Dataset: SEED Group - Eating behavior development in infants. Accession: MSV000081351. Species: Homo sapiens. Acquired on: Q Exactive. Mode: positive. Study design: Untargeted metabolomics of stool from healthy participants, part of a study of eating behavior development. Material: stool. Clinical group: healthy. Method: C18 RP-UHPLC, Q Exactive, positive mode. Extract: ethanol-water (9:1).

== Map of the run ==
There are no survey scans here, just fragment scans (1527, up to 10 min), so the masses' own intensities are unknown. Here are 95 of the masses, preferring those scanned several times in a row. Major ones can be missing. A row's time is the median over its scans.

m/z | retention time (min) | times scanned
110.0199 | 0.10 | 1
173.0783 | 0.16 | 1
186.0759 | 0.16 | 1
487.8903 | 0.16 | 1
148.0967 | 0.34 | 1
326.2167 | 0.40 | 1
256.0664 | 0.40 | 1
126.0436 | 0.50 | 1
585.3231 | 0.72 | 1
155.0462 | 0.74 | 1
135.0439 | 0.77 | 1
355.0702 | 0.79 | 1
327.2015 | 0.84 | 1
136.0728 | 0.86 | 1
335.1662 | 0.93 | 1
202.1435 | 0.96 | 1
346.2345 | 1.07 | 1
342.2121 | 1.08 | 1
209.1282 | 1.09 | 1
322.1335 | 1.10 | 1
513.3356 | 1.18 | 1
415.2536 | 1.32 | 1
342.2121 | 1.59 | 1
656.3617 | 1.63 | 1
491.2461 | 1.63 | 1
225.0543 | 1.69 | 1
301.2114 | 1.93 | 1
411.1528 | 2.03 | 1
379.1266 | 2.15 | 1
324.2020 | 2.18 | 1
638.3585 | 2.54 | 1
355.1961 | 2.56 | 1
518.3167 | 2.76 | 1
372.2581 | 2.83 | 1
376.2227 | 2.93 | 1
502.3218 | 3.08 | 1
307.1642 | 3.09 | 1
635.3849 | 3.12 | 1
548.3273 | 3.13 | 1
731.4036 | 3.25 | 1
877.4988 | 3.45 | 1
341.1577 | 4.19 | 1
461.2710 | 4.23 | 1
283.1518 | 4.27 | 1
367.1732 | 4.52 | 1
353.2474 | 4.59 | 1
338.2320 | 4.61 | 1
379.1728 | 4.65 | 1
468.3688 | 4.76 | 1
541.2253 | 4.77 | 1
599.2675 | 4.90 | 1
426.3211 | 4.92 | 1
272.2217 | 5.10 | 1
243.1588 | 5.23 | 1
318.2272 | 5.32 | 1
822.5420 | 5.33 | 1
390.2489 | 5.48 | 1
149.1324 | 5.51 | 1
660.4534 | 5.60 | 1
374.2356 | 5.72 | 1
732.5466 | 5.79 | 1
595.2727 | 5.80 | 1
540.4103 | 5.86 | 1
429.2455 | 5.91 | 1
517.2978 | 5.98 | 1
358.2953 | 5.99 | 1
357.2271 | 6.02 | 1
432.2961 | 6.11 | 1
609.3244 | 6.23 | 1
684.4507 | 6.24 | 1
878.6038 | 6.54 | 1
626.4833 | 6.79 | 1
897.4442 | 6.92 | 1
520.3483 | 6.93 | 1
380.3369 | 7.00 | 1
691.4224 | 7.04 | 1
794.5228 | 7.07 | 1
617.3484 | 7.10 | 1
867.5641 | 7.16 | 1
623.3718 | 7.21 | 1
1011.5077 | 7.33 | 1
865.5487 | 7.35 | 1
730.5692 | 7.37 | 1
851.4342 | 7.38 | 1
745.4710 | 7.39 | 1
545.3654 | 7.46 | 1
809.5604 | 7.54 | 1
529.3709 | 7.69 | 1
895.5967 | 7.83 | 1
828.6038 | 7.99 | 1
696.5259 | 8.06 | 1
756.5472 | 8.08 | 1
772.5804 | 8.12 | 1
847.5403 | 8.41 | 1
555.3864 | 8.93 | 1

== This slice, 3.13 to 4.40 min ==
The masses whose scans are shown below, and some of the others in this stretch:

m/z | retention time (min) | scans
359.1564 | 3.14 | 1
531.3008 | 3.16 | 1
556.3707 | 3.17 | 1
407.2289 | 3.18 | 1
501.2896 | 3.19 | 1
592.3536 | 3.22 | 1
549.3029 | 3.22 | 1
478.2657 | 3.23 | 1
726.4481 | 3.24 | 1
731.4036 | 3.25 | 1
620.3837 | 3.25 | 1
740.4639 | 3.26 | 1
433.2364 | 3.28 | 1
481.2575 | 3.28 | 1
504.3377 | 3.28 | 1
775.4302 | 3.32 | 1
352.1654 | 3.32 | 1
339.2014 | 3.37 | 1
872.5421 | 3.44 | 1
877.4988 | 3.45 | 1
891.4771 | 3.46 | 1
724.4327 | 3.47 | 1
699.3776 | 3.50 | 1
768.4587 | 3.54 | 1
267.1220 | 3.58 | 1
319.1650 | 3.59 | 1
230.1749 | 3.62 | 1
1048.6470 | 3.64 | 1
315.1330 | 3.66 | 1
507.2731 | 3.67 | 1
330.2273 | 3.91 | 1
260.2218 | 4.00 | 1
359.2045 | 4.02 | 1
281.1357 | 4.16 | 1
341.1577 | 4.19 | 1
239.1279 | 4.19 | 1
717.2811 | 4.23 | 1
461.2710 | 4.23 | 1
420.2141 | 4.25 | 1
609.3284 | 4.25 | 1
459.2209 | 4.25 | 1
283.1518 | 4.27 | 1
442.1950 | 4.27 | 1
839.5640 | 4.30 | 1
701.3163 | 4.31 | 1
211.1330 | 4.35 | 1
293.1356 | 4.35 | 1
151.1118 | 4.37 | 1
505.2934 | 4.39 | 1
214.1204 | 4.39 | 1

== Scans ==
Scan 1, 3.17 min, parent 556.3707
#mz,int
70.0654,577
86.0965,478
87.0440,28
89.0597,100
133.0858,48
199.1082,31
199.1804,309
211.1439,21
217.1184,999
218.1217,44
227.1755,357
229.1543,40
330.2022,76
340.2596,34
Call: Ion C27H50N5O7+, likely [M+H]+ of C27H49N5O7; structure open. Class: Polypeptides.
Peaks:
- 330.2022 = C15H28N3O5+
- 227.1755 = C12H23N2O2+
- 217.1184 = C9H17N2O4+
- 199.1804 = C11H23N2O+
- 86.0965 = C5H12N+
- 70.0654 = C4H8N+

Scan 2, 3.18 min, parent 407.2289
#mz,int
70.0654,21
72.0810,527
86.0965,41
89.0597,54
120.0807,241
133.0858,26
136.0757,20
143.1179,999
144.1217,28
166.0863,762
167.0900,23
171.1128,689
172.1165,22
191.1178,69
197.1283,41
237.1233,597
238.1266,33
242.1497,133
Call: Ion C20H31N4O5+, likely [M+H]+ of C20H30N4O5; structure open. Class: Polypeptides.
Peaks:
- 242.1497 = C11H20N3O3+ loss of C9H11NO2
- 237.1233 = C12H17N2O3+ loss of C8H14N2O2
- 197.1283 = C10H17N2O2+
- 191.1178 = C11H15N2O+
- 171.1128 = C8H15N2O2+
- 166.0863 = C9H12NO2+
- 143.1179 = C7H15N2O+
- 120.0807 = C8H10N+
- 86.0965 = C5H12N+
- 72.0810 = C4H10N+

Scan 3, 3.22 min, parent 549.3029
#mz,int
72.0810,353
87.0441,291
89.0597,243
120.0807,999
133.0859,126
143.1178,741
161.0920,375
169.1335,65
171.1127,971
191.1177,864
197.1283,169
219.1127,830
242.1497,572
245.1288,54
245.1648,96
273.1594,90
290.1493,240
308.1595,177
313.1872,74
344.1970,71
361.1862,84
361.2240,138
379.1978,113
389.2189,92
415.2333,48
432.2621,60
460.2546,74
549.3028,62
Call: Tentative composition C26H41N6O7+.
Possible structures for C26H37N5O7 [M+NH4]+ (probability):
- COCC(=O)N1CC2CNC(=O)C(C(C)C)NC(=O)CN(C)C(=O)C(Cc3ccccc3)NC(=O)C(C1)O2: 0.07
- CC(O)C(=O)N1CC2CNC(=O)C(C(C)C)NC(=O)CN(C)C(=O)C(Cc3ccccc3)NC(=O)C(C1)O2: 0.05
- something else: 0.88
Peaks:
- 549.3028 = C26H41N6O7+ (precursor)
- 460.2546 = C23H34N5O5+ loss of C3H7NO2
- 415.2333 = C22H31N4O4+ loss of C4H10N2O3
- 389.2189 = C20H29N4O4+ loss of C6H12N2O3
- 379.1978 = C18H27N4O5+ loss of C8H14N2O2
- 361.2240 = C19H29N4O3+ loss of C7H12N2O4
- 361.1862 = C18H25N4O4+ loss of C8H16N2O3
- 344.1970 = C19H26N3O3+
- 313.1872 = C14H25N4O4+
- 308.1595 = C15H22N3O4+
- 290.1493 = C15H20N3O3+
- 273.1594 = C16H21N2O2+
- 245.1648 = C15H21N2O+
- 245.1288 = C14H17N2O2+
- 242.1497 = C11H20N3O3+
- 219.1127 = C12H15N2O2+
- 197.1283 = C10H17N2O2+
- 191.1177 = C11H15N2O+
- 171.1127 = C8H15N2O2+
- 169.1335 = C9H17N2O+
- 161.0920 = C6H13N2O3+
- 143.1178 = C7H15N2O+
- 120.0807 = C8H10N+
- 87.0441 = C4H7O2+
- 72.0810 = C4H10N+

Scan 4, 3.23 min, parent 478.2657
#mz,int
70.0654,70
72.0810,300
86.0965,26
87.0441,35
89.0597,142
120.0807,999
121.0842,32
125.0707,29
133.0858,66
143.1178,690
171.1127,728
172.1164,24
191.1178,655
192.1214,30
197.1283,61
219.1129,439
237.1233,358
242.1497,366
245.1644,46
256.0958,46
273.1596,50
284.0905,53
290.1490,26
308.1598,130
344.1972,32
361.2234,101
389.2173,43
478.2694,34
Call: Ion C23H36N5O6+, likely [M+H]+ of C23H35N5O6; structure open. Class: Polypeptides.
Possible structures for C23H35N5O6 [M+H]+ (probability):
- CC(N)C(=O)NC(C(=O)NC(C)C(=O)NC(Cc1ccccc1)C(=O)NC(C)C(=O)O)C(C)C (in silico): 0.13
- CC(C)CC(NC(=O)CN)C(=O)NC(C)C(=O)NC(Cc1ccccc1)C(=O)NC(C)C(=O)O: 0.08
- something else: 0.79
Peaks:
- 478.2694 = C23H36N5O6+ (precursor)
- 389.2173 = C20H29N4O4+ loss of C3H7NO2
- 361.2234 = C19H29N4O3+ loss of C4H7NO3
- 308.1598 = C15H22N3O4+ loss of C8H14N2O2
- 273.1596 = C16H21N2O2+
- 245.1644 = C15H21N2O+
- 242.1497 = C11H20N3O3+
- 237.1233 = C12H17N2O3+
- 219.1129 = C12H15N2O2+
- 197.1283 = C10H17N2O2+
- 191.1178 = C11H15N2O+
- 171.1127 = C8H15N2O2+
- 143.1178 = C7H15N2O+
- 120.0807 = C8H10N+
- 72.0810 = C4H10N+
- 70.0654 = C4H8N+

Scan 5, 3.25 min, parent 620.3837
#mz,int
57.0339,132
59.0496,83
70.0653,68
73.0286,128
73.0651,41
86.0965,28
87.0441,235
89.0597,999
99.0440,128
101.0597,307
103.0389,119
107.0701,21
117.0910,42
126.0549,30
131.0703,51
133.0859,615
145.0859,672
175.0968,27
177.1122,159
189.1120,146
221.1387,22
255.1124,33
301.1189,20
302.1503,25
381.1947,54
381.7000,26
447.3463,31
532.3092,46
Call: Ion C27H58NO14+, likely [M+NH4]+ of C27H54O14; structure open.
Possible structures for C27H54O14 [M+NH4]+ (probability):
- CCOC(=O)CCOCCOCCOCCOCCOCCOCCOCCOCCOCCOCCOCCO: 0.30
- OCCOCCOCCOCCOCCOCCOCCOCCOCCOCCOCCOCCOCC1CO1: 0.13
- COCCOCCOCCOCCOCCOCCOCCOCCOCCOCCOCCOCCC(=O)OC: 0.07
- something else: 0.50
Peaks:
- 189.1120 = C9H17O4+
- 177.1122 = C8H17O4+
- 145.0859 = C7H13O3+
- 131.0703 = C6H11O3+
- 117.0910 = C6H13O2+
- 103.0389 = C4H7O3+
- 101.0597 = C5H9O2+
- 99.0440 = C5H7O2+
- 89.0597 = C4H9O2+
- 87.0441 = C4H7O2+
- 73.0651 = C4H9O+
- 73.0286 = C3H5O2+
- 59.0496 = C3H7O+
- 57.0339 = C3H5O+

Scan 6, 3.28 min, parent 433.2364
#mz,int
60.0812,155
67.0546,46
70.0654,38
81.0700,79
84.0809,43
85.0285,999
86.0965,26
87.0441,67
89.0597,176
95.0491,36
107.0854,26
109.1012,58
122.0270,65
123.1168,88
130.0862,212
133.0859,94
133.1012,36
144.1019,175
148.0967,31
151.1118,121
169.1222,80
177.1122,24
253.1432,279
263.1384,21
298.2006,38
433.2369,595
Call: Ion C20H37N2O6S+, likely [M+H]+ of C20H36N2O6S; structure open.
Possible structures for C20H36N2O6S [M+H]+ (probability):
- CCCCCC=CC(CC(=O)OC(CC(=O)[O-])C[N+](C)(C)C)SCC(N)C(=O)O (in silico): 0.14
- CCCCCC=CC(CC(=O)OC(CCC(=O)[O-])[N+](C)(C)C)SCC(N)C(=O)O (in silico): 0.03
- something else: 0.83
Peaks:
- 433.2369 = C20H37N2O6S+ (precursor)
- 253.1432 = C14H21O4+ loss of C6H16N2O2S
- 169.1222 = C10H17O2+
- 151.1118 = C10H15O+
- 144.1019 = C7H14NO2+
- 130.0862 = C6H12NO2+
- 123.1168 = C9H15+
- 122.0270 = C3H8NO2S+
- 109.1012 = C8H13+
- 89.0597 = C4H9O2+
- 87.0441 = C4H7O2+
- 85.0285 = C4H5O2+
- 84.0809 = C5H10N+
- 81.0700 = C6H9+
- 67.0546 = C5H7+
- 60.0812 = C3H10N+

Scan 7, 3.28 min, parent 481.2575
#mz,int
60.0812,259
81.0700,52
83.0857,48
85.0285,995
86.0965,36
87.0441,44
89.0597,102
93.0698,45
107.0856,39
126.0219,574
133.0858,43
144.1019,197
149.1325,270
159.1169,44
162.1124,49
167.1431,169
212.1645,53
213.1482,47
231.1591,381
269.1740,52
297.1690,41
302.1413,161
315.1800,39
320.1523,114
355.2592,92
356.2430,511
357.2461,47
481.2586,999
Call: Ion C21H41N2O8S+, likely [M+H]+ of C21H40N2O8S; structure open. Class: Fatty Acyls.
Possible structures for C21H40N2O8S [M+H]+ (probability):
- C[N+](C)(C)CC(CC(=O)[O-])OC(=O)CCCCCCCCCCC(=O)NCCS(=O)(=O)O (in silico): 0.22
- something else: 0.78
Peaks:
- 481.2586 = C21H41N2O8S+ (precursor)
- 356.2430 = C19H34NO5+ loss of C2H7NO3S
- 355.2592 = C19H35N2O4+ loss of C2H6O4S
- 320.1523 = C14H26NO5S+ loss of C7H15NO3
- 302.1413 = C14H24NO4S+ loss of C7H17NO4
- 297.1690 = C16H25O5+
- 269.1740 = C15H25O4+
- 231.1591 = C12H23O4+
- 213.1482 = C12H21O3+
- 212.1645 = C12H22NO2+
- 167.1431 = C11H19O+
- 162.1124 = C7H16NO3+
- 159.1169 = C12H15+
- 149.1325 = C11H17+
- 144.1019 = C7H14NO2+
- 126.0219 = C2H8NO3S+
- 93.0698 = C7H9+
- 89.0597 = C4H9O2+
- 87.0441 = C4H7O2+
- 85.0285 = C4H5O2+
- 83.0857 = C6H11+
- 81.0700 = C6H9+
- 60.0812 = C3H10N+

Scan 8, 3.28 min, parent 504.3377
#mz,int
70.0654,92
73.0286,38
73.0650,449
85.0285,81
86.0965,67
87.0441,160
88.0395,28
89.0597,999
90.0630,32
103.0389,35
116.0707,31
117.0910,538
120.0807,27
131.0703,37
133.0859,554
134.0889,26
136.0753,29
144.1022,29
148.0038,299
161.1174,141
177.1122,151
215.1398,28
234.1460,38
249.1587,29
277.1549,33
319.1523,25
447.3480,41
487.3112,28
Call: The ion is C22H50NO11+. Class: Organooxygen compounds.
Peaks:
- 177.1122 = C8H17O4+
- 161.1174 = C8H17O3+
- 117.0910 = C6H13O2+
- 89.0597 = C4H9O2+
- 87.0441 = C4H7O2+
- 85.0285 = C4H5O2+
- 73.0650 = C4H9O+

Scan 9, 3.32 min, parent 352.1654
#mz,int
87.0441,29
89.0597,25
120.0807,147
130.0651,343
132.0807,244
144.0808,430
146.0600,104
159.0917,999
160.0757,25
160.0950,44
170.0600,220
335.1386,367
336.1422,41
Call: Neutral formula C20H21N3O3 ([M+H]+); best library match Trp-Phe, SMILES NC(Cc1c[nH]c2ccccc12)C(=O)NC(Cc1ccccc1)C(=O)O. Belongs to Organic acids and derivatives / Carboxylic acids and derivatives.
Peaks:
- 335.1386 = C20H19N2O3+ loss of NH3
- 170.0600 = C11H8NO+ loss of C9H14N2O2
- 160.0757 = C10H10NO+ loss of C10H12N2O2
- 159.0917 = C10H11N2+ tryptophan immonium
- 146.0600 = C9H8NO+
- 144.0808 = C10H10N+
- 132.0807 = C9H10N+
- 130.0651 = C9H8N+ indolylmethyl (quinolinium)
- 120.0807 = C8H10N+ phenylalanine immonium

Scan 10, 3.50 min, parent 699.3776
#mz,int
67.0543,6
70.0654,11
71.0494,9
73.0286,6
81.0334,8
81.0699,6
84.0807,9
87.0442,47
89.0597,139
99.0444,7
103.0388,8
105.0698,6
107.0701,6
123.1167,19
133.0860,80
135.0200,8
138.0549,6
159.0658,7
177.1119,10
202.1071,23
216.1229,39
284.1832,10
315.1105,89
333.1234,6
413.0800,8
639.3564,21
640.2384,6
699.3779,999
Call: Ion C30H60NaO16+, likely [M+Na]+ of C30H60O16; structure open. Class: Organooxygen compounds. This ion alone may not settle the call.
Peaks:
- 699.3779 = C30H60NaO16+ (precursor)
- 639.3564 = C28H56NaO14+ loss of C2H4O2
- 177.1119 = C8H17O4+
- 159.0658 = C7H11O4+
- 123.1167 = C9H15+
- 107.0701 = C4H11O3+
- 105.0698 = C8H9+
- 103.0388 = C4H7O3+
- 99.0444 = C5H7O2+
- 89.0597 = C4H9O2+
- 87.0442 = C4H7O2+
- 81.0699 = C6H9+
- 81.0334 = C5H5O+
- 71.0494 = C4H7O+
- 67.0543 = C5H7+

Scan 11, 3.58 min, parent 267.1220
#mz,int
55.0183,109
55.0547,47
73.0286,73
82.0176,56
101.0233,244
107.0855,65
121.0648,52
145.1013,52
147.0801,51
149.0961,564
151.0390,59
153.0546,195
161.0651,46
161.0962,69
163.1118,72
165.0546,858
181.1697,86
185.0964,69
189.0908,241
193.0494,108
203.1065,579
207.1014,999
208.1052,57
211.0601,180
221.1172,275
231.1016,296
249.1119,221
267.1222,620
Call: Tentative composition C14H19O5+.
Peaks:
- 267.1222 = C14H19O5+ (precursor)
- 249.1119 = C14H17O4+ loss of H2O
- 231.1016 = C14H15O3+ loss of 2 H2O
- 221.1172 = C13H17O3+ loss of CH2O2
- 211.0601 = C10H11O5+ loss of C4H8
- 207.1014 = C12H15O3+ loss of C2H4O2
- 203.1065 = C13H15O2+ loss of CH2O2 + H2O
- 193.0494 = C10H9O4+ loss of C4H10O
- 189.0908 = C12H13O2+ loss of C2H6O3
- 185.0964 = C13H13O+
- 165.0546 = C9H9O3+ loss of C5H10O2
- 163.1118 = C11H15O+ loss of C3H4O4
- 161.0962 = C11H13O+ loss of C3H6O4
- 153.0546 = C8H9O3+ loss of C6H10O2
- 151.0390 = C8H7O3+ loss of C6H12O2
- 149.0961 = C10H13O+ loss of C4H6O4
- 147.0801 = C10H11O+ loss of C4H8O4
- 145.1013 = C11H13+ loss of C3H6O5
- 121.0648 = C8H9O+ loss of C6H10O4
- 107.0855 = C8H11+ loss of C6H8O5
- 101.0233 = C4H5O3+ loss of C10H14O2
- 73.0286 = C3H5O2+ loss of C11H14O3
- 55.0547 = C4H7+
- 55.0183 = C3H3O+

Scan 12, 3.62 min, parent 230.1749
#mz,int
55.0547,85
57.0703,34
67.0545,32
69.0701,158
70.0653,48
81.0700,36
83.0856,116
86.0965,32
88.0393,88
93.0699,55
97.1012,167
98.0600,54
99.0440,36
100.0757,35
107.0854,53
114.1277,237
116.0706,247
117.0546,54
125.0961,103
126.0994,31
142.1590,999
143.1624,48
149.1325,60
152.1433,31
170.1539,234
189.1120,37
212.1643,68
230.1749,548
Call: The ion is C12H24NO3+.
Peaks:
- 230.1749 = C12H24NO3+ (precursor)
- 212.1643 = C12H22NO2+ loss of H2O
- 170.1539 = C10H20NO+ loss of C2H4O2
- 149.1325 = C11H17+
- 142.1590 = C9H20N+ loss of C3H4O3
- 125.0961 = C8H13O+ loss of C4H11NO2
- 117.0546 = C5H9O3+ loss of C7H15N
- 116.0706 = C5H10NO2+ loss of C7H14O
- 114.1277 = C7H16N+ loss of C5H8O3
- 107.0854 = C8H11+
- 98.0600 = C5H8NO+ loss of C7H16O2
- 97.1012 = C7H13+ loss of C5H11NO3
- 93.0699 = C7H9+
- 88.0393 = C3H6NO2+ loss of C9H18O
- 83.0856 = C6H11+ loss of C6H13NO3
- 70.0653 = C4H8N+ loss of C8H16O3
- 69.0701 = C5H9+ loss of C7H15NO3
- 55.0547 = C4H7+ loss of C8H17NO3

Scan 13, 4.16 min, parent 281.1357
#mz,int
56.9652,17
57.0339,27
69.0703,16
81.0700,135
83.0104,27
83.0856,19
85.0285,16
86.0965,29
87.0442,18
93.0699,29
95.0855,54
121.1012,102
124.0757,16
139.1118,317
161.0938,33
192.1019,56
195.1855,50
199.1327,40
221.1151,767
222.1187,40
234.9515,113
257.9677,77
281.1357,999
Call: Ion C13H22NaO5+, likely [M+Na]+ of C13H22O5; structure open. This ion alone may not settle the call.
Peaks:
- 281.1357 = C13H22NaO5+ (precursor)
- 221.1151 = C11H18NaO3+ loss of C2H4O2
- 199.1327 = C11H19O3+ loss of C2H3NaO2
- 161.0938 = C9H14NaO+ loss of C4H8O4
- 139.1118 = C9H15O+ loss of C4H7NaO4
- 121.1012 = C9H13+ loss of C4H9NaO5
- 95.0855 = C7H11+ loss of C6H11NaO5
- 81.0700 = C6H9+

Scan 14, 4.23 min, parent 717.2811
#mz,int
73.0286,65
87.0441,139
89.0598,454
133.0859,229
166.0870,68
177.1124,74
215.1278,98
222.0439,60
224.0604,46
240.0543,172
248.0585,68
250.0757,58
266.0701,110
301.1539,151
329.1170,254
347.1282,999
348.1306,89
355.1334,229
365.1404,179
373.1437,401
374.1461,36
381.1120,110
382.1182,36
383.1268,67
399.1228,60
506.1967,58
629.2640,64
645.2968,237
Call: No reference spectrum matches. Formula: undetermined. Low-mass fragments fit 166.0870 C9H12NO2+, 89.0598 C4H9O2+, 87.0441 C4H7O2+, 73.0286 C3H5O2+. Possible markers: 89.0598 (polyethylene glycol unit).

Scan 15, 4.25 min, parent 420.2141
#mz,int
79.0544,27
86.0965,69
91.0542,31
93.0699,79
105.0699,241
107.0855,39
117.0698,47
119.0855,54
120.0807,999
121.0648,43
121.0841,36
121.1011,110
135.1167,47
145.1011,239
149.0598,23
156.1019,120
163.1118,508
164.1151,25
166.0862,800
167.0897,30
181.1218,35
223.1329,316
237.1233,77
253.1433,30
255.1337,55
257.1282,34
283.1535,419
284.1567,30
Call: Ion C21H30N3O6+, likely [M+H]+ of C21H29N3O6; structure open.
Peaks:
- 283.1535 = C15H23O5+ loss of C6H7N3O
- 255.1337 = C12H19N2O4+ loss of C9H11NO2
- 237.1233 = C12H17N2O3+ loss of C9H13NO3
- 223.1329 = C13H19O3+ loss of C8H11N3O3
- 166.0862 = C9H12NO2+
- 163.1118 = C11H15O+
- 156.1019 = C8H14NO2+
- 145.1011 = C11H13+
- 135.1167 = C10H15+
- 121.1011 = C9H13+
- 121.0648 = C8H9O+
- 120.0807 = C8H10N+
- 119.0855 = C9H11+
- 117.0698 = C9H9+
- 105.0699 = C8H9+
- 93.0699 = C7H9+
- 86.0965 = C5H12N+

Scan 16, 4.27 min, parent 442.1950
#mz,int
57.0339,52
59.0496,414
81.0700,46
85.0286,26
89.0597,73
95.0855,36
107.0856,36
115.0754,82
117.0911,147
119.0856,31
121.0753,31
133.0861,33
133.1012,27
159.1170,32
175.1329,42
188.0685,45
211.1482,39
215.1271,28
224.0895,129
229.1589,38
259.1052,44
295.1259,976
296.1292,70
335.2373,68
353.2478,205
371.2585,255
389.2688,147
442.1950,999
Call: Appears at about the same time as scan 15, and the two masses fit one molecule, C21H29N3O6, as [M+H]+ there and [M+Na]+ here. So this ion is probably C21H29N3NaO6+.
Peaks:
- 442.1950 = C21H29N3NaO6+ (precursor)
- 295.1259 = C12H20N2NaO5+ loss of C9H9NO
- 259.1052 = C12H16N2NaO3+ loss of C9H13NO3
- 224.0895 = C9H15NNaO4+
- 211.1482 = C16H19+
- 188.0685 = C9H11NNaO2+
- 175.1329 = C9H19O3+
- 117.0911 = C6H13O2+
- 115.0754 = C6H11O2+
- 81.0700 = C6H9+
- 59.0496 = C3H7O+
- 57.0339 = C3H5O+

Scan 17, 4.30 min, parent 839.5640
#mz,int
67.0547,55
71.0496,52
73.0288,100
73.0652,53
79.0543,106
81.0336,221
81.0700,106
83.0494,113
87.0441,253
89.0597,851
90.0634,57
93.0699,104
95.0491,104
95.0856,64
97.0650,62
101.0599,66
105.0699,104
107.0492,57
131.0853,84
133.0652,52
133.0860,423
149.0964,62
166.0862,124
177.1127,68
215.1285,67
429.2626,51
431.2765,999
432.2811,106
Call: The ion is C48H80NaO10+.
Peaks:
- 431.2765 = C24H40NaO5+
- 215.1285 = C11H19O4+
- 149.0964 = C10H13O+
- 133.0652 = C9H9O+
- 131.0853 = C10H11+
- 107.0492 = C7H7O+
- 105.0699 = C8H9+
- 101.0599 = C5H9O2+
- 97.0650 = C6H9O+
- 95.0856 = C7H11+
- 95.0491 = C6H7O+
- 93.0699 = C7H9+
- 87.0441 = C4H7O2+
- 83.0494 = C5H7O+
- 81.0700 = C6H9+
- 81.0336 = C5H5O+
- 79.0543 = C6H7+
- 73.0652 = C4H9O+
- 73.0288 = C3H5O2+
- 71.0496 = C4H7O+
- 67.0547 = C5H7+

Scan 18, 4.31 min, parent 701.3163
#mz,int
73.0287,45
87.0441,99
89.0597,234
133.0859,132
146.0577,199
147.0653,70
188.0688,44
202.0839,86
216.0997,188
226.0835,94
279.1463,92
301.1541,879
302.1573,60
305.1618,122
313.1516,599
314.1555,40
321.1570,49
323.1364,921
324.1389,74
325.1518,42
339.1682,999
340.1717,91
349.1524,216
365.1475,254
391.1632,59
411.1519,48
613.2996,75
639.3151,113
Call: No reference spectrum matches. Formula: undetermined. Low-mass fragments fit 89.0597 C4H9O2+, 87.0441 C4H7O2+. Possible markers: 89.0597 (polyethylene glycol unit).

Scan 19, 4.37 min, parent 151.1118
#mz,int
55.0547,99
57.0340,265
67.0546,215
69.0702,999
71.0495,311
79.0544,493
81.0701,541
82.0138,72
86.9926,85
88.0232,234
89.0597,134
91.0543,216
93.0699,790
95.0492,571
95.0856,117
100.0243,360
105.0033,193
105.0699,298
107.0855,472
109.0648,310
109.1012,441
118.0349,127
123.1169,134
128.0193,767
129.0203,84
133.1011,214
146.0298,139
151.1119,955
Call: The ion is C10H15O+.
Peaks:
- 151.1119 = C10H15O+ (precursor)
- 123.1169 = C9H15+ loss of CO
- 109.1012 = C8H13+ loss of C2H2O
- 109.0648 = C7H9O+ loss of C3H6
- 107.0855 = C8H11+ loss of C2H4O
- 105.0699 = C8H9+ loss of C2H6O
- 95.0856 = C7H11+ loss of C3H4O
- 95.0492 = C6H7O+ loss of C4H8
- 93.0699 = C7H9+ loss of C3H6O
- 91.0543 = C7H7+ loss of C3H8O
- 81.0701 = C6H9+ loss of C4H6O
- 79.0544 = C6H7+ loss of C4H8O
- 71.0495 = C4H7O+ loss of C6H8
- 69.0702 = C5H9+ loss of C5H6O
- 67.0546 = C5H7+ loss of C5H8O
- 57.0340 = C3H5O+ loss of C7H10
- 55.0547 = C4H7+ loss of C6H8O

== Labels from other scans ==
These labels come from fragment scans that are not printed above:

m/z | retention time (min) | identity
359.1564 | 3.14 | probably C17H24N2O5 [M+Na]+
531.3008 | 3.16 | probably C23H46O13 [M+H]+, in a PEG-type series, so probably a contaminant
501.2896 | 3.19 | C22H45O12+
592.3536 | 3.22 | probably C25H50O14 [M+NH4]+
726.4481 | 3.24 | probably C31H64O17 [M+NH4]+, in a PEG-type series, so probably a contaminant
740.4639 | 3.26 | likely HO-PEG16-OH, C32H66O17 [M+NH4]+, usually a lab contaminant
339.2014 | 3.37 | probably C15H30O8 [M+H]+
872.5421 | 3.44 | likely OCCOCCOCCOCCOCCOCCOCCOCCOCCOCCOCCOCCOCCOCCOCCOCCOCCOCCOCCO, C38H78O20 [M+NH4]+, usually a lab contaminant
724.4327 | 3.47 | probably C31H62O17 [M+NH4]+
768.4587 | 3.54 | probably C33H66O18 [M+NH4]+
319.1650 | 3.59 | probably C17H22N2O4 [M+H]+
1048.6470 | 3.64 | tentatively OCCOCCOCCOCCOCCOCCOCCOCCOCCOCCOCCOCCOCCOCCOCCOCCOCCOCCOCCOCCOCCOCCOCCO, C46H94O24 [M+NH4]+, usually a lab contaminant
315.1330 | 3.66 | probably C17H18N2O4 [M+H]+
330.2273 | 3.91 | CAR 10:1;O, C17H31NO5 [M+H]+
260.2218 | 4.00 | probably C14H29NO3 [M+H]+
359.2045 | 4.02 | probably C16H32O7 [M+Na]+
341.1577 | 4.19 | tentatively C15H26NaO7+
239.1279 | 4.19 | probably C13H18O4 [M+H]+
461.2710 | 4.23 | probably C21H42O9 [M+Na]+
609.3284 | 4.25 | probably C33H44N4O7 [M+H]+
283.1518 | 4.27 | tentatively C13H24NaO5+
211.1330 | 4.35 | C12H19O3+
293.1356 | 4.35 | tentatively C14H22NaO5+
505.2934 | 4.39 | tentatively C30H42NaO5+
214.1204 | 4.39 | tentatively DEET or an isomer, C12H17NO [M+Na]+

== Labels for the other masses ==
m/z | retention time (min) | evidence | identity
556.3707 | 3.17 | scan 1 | probably C27H49N5O7 [M+H]+
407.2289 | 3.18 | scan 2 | probably C20H30N4O5 [M+H]+
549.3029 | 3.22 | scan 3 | tentatively C26H41N6O7+
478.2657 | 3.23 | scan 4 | probably C23H35N5O6 [M+H]+
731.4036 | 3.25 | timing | probably [M+Na]+ of the molecule that gives 726.4481 (C31H64O17), in a PEG-type series, so probably a contaminant
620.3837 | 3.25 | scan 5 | probably C27H54O14 [M+NH4]+
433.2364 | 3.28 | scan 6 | probably C20H36N2O6S [M+H]+
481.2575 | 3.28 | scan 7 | probably C21H40N2O8S [M+H]+
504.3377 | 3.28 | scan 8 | C22H50NO11+, in a PEG-type series, so probably a contaminant
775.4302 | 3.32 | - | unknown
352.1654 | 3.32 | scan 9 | putatively Trp-Phe, C20H21N3O3 [M+H]+
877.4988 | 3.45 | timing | probably [M+Na]+ of the molecule that gives 872.5421 (C38H78O20), usually a lab contaminant
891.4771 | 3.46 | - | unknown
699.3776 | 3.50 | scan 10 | probably C30H60O16 [M+Na]+
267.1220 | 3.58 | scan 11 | tentatively C14H19O5+
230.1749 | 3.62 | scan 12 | C12H24NO3+
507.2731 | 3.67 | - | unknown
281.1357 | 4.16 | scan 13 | probably C13H22O5 [M+Na]+
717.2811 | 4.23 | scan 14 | unknown
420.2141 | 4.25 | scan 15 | probably C21H29N3O6 [M+H]+
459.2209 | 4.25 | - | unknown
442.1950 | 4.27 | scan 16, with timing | probably [M+Na]+ of the molecule that gives 420.2141 (C21H29N3O6)
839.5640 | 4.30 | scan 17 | C48H80NaO10+
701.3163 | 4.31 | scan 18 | unknown
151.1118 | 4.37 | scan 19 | C10H15O+

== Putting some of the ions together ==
- At 3.24 min, 2 masses probably come from one molecule, C31H64O17, in a PEG-type series, so probably a contaminant: 726.4481 [M+NH4]+ and 731.4036 [M+Na]+.
- At 3.44 min, 2 masses probably come from one molecule, likely OCCOCCOCCOCCOCCOCCOCCOCCOCCOCCOCCOCCOCCOCCOCCOCCOCCOCCOCCO (C38H78O20), usually a lab contaminant: 872.5421 [M+NH4]+ and 877.4988 [M+Na]+.
- At 4.25 min, 2 masses probably come from one molecule, C21H29N3O6: 420.2141 [M+H]+ and 442.1950 [M+Na]+.